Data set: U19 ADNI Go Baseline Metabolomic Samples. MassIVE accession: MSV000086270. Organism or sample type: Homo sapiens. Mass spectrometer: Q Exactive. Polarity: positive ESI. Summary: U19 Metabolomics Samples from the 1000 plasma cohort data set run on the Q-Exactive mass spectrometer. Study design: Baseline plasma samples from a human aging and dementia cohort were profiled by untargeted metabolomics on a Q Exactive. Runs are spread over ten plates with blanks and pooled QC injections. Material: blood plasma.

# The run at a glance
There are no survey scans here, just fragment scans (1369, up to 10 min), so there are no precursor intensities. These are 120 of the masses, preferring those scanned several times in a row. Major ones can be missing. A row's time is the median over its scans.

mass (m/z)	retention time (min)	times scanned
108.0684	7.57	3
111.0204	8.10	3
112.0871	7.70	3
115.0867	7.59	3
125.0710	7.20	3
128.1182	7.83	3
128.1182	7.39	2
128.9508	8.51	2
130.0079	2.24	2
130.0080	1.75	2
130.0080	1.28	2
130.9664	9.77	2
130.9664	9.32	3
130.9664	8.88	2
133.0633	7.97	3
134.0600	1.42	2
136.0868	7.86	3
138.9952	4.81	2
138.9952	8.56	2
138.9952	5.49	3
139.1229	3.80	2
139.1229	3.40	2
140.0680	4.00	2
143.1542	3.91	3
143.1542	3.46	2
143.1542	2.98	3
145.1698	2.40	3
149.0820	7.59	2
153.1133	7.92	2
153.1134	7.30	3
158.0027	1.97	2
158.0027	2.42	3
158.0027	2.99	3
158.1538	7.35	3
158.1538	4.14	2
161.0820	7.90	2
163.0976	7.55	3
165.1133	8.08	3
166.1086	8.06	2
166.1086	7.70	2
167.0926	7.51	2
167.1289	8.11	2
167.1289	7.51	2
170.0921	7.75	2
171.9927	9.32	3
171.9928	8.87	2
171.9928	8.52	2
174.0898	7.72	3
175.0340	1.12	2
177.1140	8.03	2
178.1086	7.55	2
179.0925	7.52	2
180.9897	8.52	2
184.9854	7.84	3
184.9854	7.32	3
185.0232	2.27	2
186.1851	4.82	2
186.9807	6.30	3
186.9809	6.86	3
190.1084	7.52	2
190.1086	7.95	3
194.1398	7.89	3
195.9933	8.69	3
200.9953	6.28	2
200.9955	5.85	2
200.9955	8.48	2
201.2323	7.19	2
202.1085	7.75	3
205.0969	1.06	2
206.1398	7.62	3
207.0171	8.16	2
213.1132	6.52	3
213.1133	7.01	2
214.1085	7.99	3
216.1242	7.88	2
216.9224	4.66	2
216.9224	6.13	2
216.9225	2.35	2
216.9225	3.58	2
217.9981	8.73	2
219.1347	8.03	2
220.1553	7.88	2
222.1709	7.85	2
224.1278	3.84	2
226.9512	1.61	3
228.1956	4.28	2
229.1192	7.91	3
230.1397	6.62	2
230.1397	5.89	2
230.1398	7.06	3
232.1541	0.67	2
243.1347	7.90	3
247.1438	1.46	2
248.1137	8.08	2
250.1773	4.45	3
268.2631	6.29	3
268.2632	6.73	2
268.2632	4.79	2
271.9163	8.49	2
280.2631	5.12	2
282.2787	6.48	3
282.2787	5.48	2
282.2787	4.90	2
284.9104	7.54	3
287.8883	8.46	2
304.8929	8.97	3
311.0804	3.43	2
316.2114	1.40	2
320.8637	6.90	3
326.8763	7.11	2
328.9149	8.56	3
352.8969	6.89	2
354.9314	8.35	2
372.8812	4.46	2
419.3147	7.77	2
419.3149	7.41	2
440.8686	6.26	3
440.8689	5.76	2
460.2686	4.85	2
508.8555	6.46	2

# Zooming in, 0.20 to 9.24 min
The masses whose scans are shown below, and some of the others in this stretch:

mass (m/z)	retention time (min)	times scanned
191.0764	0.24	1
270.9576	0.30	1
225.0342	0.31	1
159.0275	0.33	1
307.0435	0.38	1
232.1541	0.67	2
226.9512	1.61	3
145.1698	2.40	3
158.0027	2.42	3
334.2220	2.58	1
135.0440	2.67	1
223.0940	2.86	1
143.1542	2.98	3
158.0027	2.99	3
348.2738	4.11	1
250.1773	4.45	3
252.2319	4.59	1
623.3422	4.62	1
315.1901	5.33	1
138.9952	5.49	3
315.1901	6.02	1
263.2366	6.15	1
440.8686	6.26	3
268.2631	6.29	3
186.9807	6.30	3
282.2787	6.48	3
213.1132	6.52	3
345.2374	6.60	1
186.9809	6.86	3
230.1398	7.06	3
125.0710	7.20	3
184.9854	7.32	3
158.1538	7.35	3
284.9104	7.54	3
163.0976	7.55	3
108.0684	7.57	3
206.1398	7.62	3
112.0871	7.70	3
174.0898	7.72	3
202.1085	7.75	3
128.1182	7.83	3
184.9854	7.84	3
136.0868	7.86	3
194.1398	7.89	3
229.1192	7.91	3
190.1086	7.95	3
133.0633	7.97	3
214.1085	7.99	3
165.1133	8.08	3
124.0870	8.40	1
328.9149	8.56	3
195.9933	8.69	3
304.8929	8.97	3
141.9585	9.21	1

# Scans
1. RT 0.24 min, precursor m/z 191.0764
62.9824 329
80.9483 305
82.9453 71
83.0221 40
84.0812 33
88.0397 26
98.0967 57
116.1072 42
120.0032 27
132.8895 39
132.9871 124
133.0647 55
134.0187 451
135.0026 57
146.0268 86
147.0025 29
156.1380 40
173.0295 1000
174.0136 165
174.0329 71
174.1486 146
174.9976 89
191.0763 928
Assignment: No annotation.

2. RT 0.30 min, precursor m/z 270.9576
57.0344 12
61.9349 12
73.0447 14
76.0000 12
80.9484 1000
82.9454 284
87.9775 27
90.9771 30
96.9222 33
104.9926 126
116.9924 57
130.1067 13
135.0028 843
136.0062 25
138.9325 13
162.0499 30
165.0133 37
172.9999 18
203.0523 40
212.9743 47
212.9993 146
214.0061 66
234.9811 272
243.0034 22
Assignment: Likely inorganic or metal-containing ion. This scan alone may not settle the call. (p = 0.78)

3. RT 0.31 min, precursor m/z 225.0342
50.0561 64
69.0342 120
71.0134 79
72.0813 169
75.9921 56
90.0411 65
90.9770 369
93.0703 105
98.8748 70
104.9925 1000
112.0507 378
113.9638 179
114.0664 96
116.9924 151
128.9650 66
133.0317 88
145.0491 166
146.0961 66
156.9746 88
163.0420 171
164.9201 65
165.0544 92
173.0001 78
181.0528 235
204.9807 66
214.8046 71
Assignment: Small ions: 93.0703 C7H9+.

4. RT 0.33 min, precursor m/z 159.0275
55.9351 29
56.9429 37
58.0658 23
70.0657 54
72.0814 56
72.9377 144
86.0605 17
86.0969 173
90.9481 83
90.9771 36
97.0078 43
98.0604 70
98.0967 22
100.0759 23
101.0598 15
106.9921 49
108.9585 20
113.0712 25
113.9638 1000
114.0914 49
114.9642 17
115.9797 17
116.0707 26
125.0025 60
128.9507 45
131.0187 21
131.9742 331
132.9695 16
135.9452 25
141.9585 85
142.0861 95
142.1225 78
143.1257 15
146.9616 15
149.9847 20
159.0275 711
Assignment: Likely inorganic or metal-containing ion. This scan alone may not settle the call. (p = 0.78)

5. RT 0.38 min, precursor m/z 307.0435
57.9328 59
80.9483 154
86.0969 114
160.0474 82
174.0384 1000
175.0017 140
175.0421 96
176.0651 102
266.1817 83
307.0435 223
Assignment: Mass differences fit C5H8O4 to 175.0017. C10H12KN4O5+; most likely C10H12N4O5 as [M+K]+. No structure assigned. Another ion of the same compound would help confirm this. (p = 0.72)

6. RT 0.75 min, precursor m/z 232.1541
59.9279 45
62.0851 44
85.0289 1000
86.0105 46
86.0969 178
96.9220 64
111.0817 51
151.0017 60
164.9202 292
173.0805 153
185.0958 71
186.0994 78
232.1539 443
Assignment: Mass differences fit C3H9N to 173.0805, C6H10O4 to 86.0969. The ion is C11H22NO4+. (p = 0.98) Likely class: Fatty Acyls. This scan alone may not settle the call.

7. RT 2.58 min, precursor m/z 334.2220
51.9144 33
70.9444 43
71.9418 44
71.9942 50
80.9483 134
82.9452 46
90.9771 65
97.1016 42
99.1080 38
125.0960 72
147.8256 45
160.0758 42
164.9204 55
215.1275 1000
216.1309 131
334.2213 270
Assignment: Small ions: 125.0960 C8H13O+. Formula candidates: C16H32NO6+ 0.18.

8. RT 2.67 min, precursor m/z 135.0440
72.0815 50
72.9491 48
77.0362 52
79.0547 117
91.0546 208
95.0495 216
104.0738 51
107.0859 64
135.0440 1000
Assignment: Mass differences fit CO2 to 91.0546. C8H7O2+; most likely C8H6O2 as [M+H]+. No structure assigned. (p = 0.72).
Ranked candidates for C8H6O2 [M+H]+:
7H-cyclopenta[c]pyran-3-one, O=c1cc2c(co1)CC=C2 (0.27)
not listed (0.73)

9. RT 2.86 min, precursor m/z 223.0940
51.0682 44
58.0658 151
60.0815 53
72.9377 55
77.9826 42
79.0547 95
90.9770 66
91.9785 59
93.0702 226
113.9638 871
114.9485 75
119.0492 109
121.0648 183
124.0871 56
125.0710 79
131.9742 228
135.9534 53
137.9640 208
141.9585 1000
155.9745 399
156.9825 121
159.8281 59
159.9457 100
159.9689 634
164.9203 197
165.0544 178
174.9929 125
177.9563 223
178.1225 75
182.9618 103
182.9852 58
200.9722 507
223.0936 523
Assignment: Likely inorganic or metal-containing ion. (p = 0.80)

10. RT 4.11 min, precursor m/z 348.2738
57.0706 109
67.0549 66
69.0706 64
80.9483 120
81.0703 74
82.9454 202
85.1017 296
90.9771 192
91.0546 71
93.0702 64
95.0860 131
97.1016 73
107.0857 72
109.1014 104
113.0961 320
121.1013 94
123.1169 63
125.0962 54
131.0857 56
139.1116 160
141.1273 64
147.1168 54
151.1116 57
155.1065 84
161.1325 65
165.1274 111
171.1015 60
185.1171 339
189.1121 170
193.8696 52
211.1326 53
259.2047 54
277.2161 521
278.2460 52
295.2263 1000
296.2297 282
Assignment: Fragments: 295.2263 C18H31O3+, 277.2161 C18H29O2+, 185.1171 C10H17O3+, 113.0961 C7H13O+. A weak lead: FA 18:1;O3, C18H34O5, [M+NH4]+. (p = 0.56)

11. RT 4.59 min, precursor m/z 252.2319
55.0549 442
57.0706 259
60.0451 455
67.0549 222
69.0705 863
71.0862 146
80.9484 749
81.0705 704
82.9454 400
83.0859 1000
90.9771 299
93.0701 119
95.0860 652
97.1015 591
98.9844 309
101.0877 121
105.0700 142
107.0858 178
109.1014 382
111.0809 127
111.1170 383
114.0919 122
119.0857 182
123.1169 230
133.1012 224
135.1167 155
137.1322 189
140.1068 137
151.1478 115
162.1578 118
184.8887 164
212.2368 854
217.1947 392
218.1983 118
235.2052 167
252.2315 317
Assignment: Mass differences fit NH3 to 235.2052, H2O + NH3 to 217.1947. Assigned ions: 97.1015 C7H13+, 95.0860 C7H11+, 83.0859 C6H11+, 81.0705 C6H9+, 69.0705 C5H9+, 60.0451 C2H6NO+. C16H30NO+; most likely C16H29NO as [M+H]+. No structure assigned. (p = 0.78)

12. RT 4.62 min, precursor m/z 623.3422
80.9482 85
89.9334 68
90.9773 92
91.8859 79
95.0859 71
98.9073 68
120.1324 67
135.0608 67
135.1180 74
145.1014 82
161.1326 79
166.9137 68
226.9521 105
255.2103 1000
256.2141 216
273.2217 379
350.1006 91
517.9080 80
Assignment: Fragment formulas: 273.2217 C19H29O+, 255.2103 C19H27+, 161.1326 C12H17+, 145.1014 C11H13+, 95.0859 C7H11+. Tentative composition C33H51O11+. (p = 0.79)

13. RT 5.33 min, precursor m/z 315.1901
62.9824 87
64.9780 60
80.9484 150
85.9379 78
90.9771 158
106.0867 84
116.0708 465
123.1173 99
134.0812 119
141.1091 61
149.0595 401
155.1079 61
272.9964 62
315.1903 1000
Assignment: Small ions: 134.0812 C5H12NO3+, 123.1173 C9H15+, 116.0708 C5H10NO2+, 106.0867 C4H12NO2+.

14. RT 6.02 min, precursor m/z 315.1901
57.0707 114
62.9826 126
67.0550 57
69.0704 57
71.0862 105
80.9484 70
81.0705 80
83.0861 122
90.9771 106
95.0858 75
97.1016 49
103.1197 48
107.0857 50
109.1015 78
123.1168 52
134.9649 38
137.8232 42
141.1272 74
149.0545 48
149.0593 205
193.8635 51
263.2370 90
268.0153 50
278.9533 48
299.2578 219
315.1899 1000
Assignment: Small ions: 141.1272 C9H17O+, 123.1168 C9H15+, 109.1015 C8H13+, 107.0857 C8H11+, 95.0858 C7H11+.

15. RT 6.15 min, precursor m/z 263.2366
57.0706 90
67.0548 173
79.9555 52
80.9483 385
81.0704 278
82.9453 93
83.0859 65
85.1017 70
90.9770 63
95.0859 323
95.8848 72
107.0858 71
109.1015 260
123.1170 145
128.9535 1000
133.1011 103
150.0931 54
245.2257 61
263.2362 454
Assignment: Fragment formulas: 95.0859 C7H11+, 81.0704 C6H9+. Tentative composition C18H31O+.

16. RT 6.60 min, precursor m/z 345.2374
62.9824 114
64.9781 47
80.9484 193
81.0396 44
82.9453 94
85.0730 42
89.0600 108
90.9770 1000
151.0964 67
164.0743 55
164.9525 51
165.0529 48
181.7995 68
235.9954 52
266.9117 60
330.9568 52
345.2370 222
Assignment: Small ions: 151.0964 C6H15O4+, 89.0600 C4H9O2+.

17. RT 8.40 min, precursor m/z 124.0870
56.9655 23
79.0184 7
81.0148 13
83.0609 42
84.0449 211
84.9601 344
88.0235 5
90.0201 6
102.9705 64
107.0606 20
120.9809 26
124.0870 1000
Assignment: The ion is C6H10N3+. This scan alone may not settle the call.

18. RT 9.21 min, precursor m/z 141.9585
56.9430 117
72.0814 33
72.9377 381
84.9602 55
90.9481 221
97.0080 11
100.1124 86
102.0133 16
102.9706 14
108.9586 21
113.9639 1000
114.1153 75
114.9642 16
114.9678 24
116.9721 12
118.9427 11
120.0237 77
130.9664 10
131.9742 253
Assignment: Likely inorganic or metal-containing ion. (p = 0.80)

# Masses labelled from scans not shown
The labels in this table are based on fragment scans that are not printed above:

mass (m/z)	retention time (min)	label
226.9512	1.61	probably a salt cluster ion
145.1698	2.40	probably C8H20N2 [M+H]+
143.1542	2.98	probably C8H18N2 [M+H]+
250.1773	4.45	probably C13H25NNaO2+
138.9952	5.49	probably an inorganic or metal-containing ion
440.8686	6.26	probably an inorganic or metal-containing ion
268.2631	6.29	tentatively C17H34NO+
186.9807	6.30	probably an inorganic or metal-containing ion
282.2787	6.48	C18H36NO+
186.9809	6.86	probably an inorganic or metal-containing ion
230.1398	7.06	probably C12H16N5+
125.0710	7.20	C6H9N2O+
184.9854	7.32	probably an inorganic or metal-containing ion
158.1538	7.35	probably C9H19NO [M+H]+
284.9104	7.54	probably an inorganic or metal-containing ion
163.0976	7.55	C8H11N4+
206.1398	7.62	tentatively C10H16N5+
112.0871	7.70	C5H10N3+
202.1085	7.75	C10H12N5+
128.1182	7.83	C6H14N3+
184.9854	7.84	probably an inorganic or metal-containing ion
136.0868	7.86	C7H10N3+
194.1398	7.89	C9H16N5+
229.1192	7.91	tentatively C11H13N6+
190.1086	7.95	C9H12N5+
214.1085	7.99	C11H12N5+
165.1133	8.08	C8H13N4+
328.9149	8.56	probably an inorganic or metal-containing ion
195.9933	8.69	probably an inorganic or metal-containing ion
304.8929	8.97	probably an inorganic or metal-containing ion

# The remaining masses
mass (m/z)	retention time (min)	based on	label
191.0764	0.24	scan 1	no label
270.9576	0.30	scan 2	probably an inorganic or metal-containing ion
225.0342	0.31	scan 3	no label
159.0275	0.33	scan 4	probably an inorganic or metal-containing ion
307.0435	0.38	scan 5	probably C10H12N4O5 [M+K]+
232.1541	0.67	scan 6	probably C11H22NO4+
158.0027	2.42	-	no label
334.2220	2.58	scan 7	no label
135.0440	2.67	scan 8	probably C8H6O2 [M+H]+
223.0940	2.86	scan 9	probably an inorganic or metal-containing ion
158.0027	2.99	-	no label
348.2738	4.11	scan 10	tentatively FA 18:1;O3, C18H34O5 [M+NH4]+
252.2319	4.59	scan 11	probably C16H29NO [M+H]+
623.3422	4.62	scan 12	tentatively C33H51O11+
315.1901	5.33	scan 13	no label
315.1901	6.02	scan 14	no label
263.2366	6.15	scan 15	tentatively C18H31O+
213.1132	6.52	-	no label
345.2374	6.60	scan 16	no label
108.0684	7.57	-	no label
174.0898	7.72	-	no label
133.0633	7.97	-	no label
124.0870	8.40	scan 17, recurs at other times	probably C6H10N3+ (perhaps background, or a peak's tail)
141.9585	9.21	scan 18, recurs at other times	probably an inorganic or metal-containing ion (perhaps background, or a peak's tail)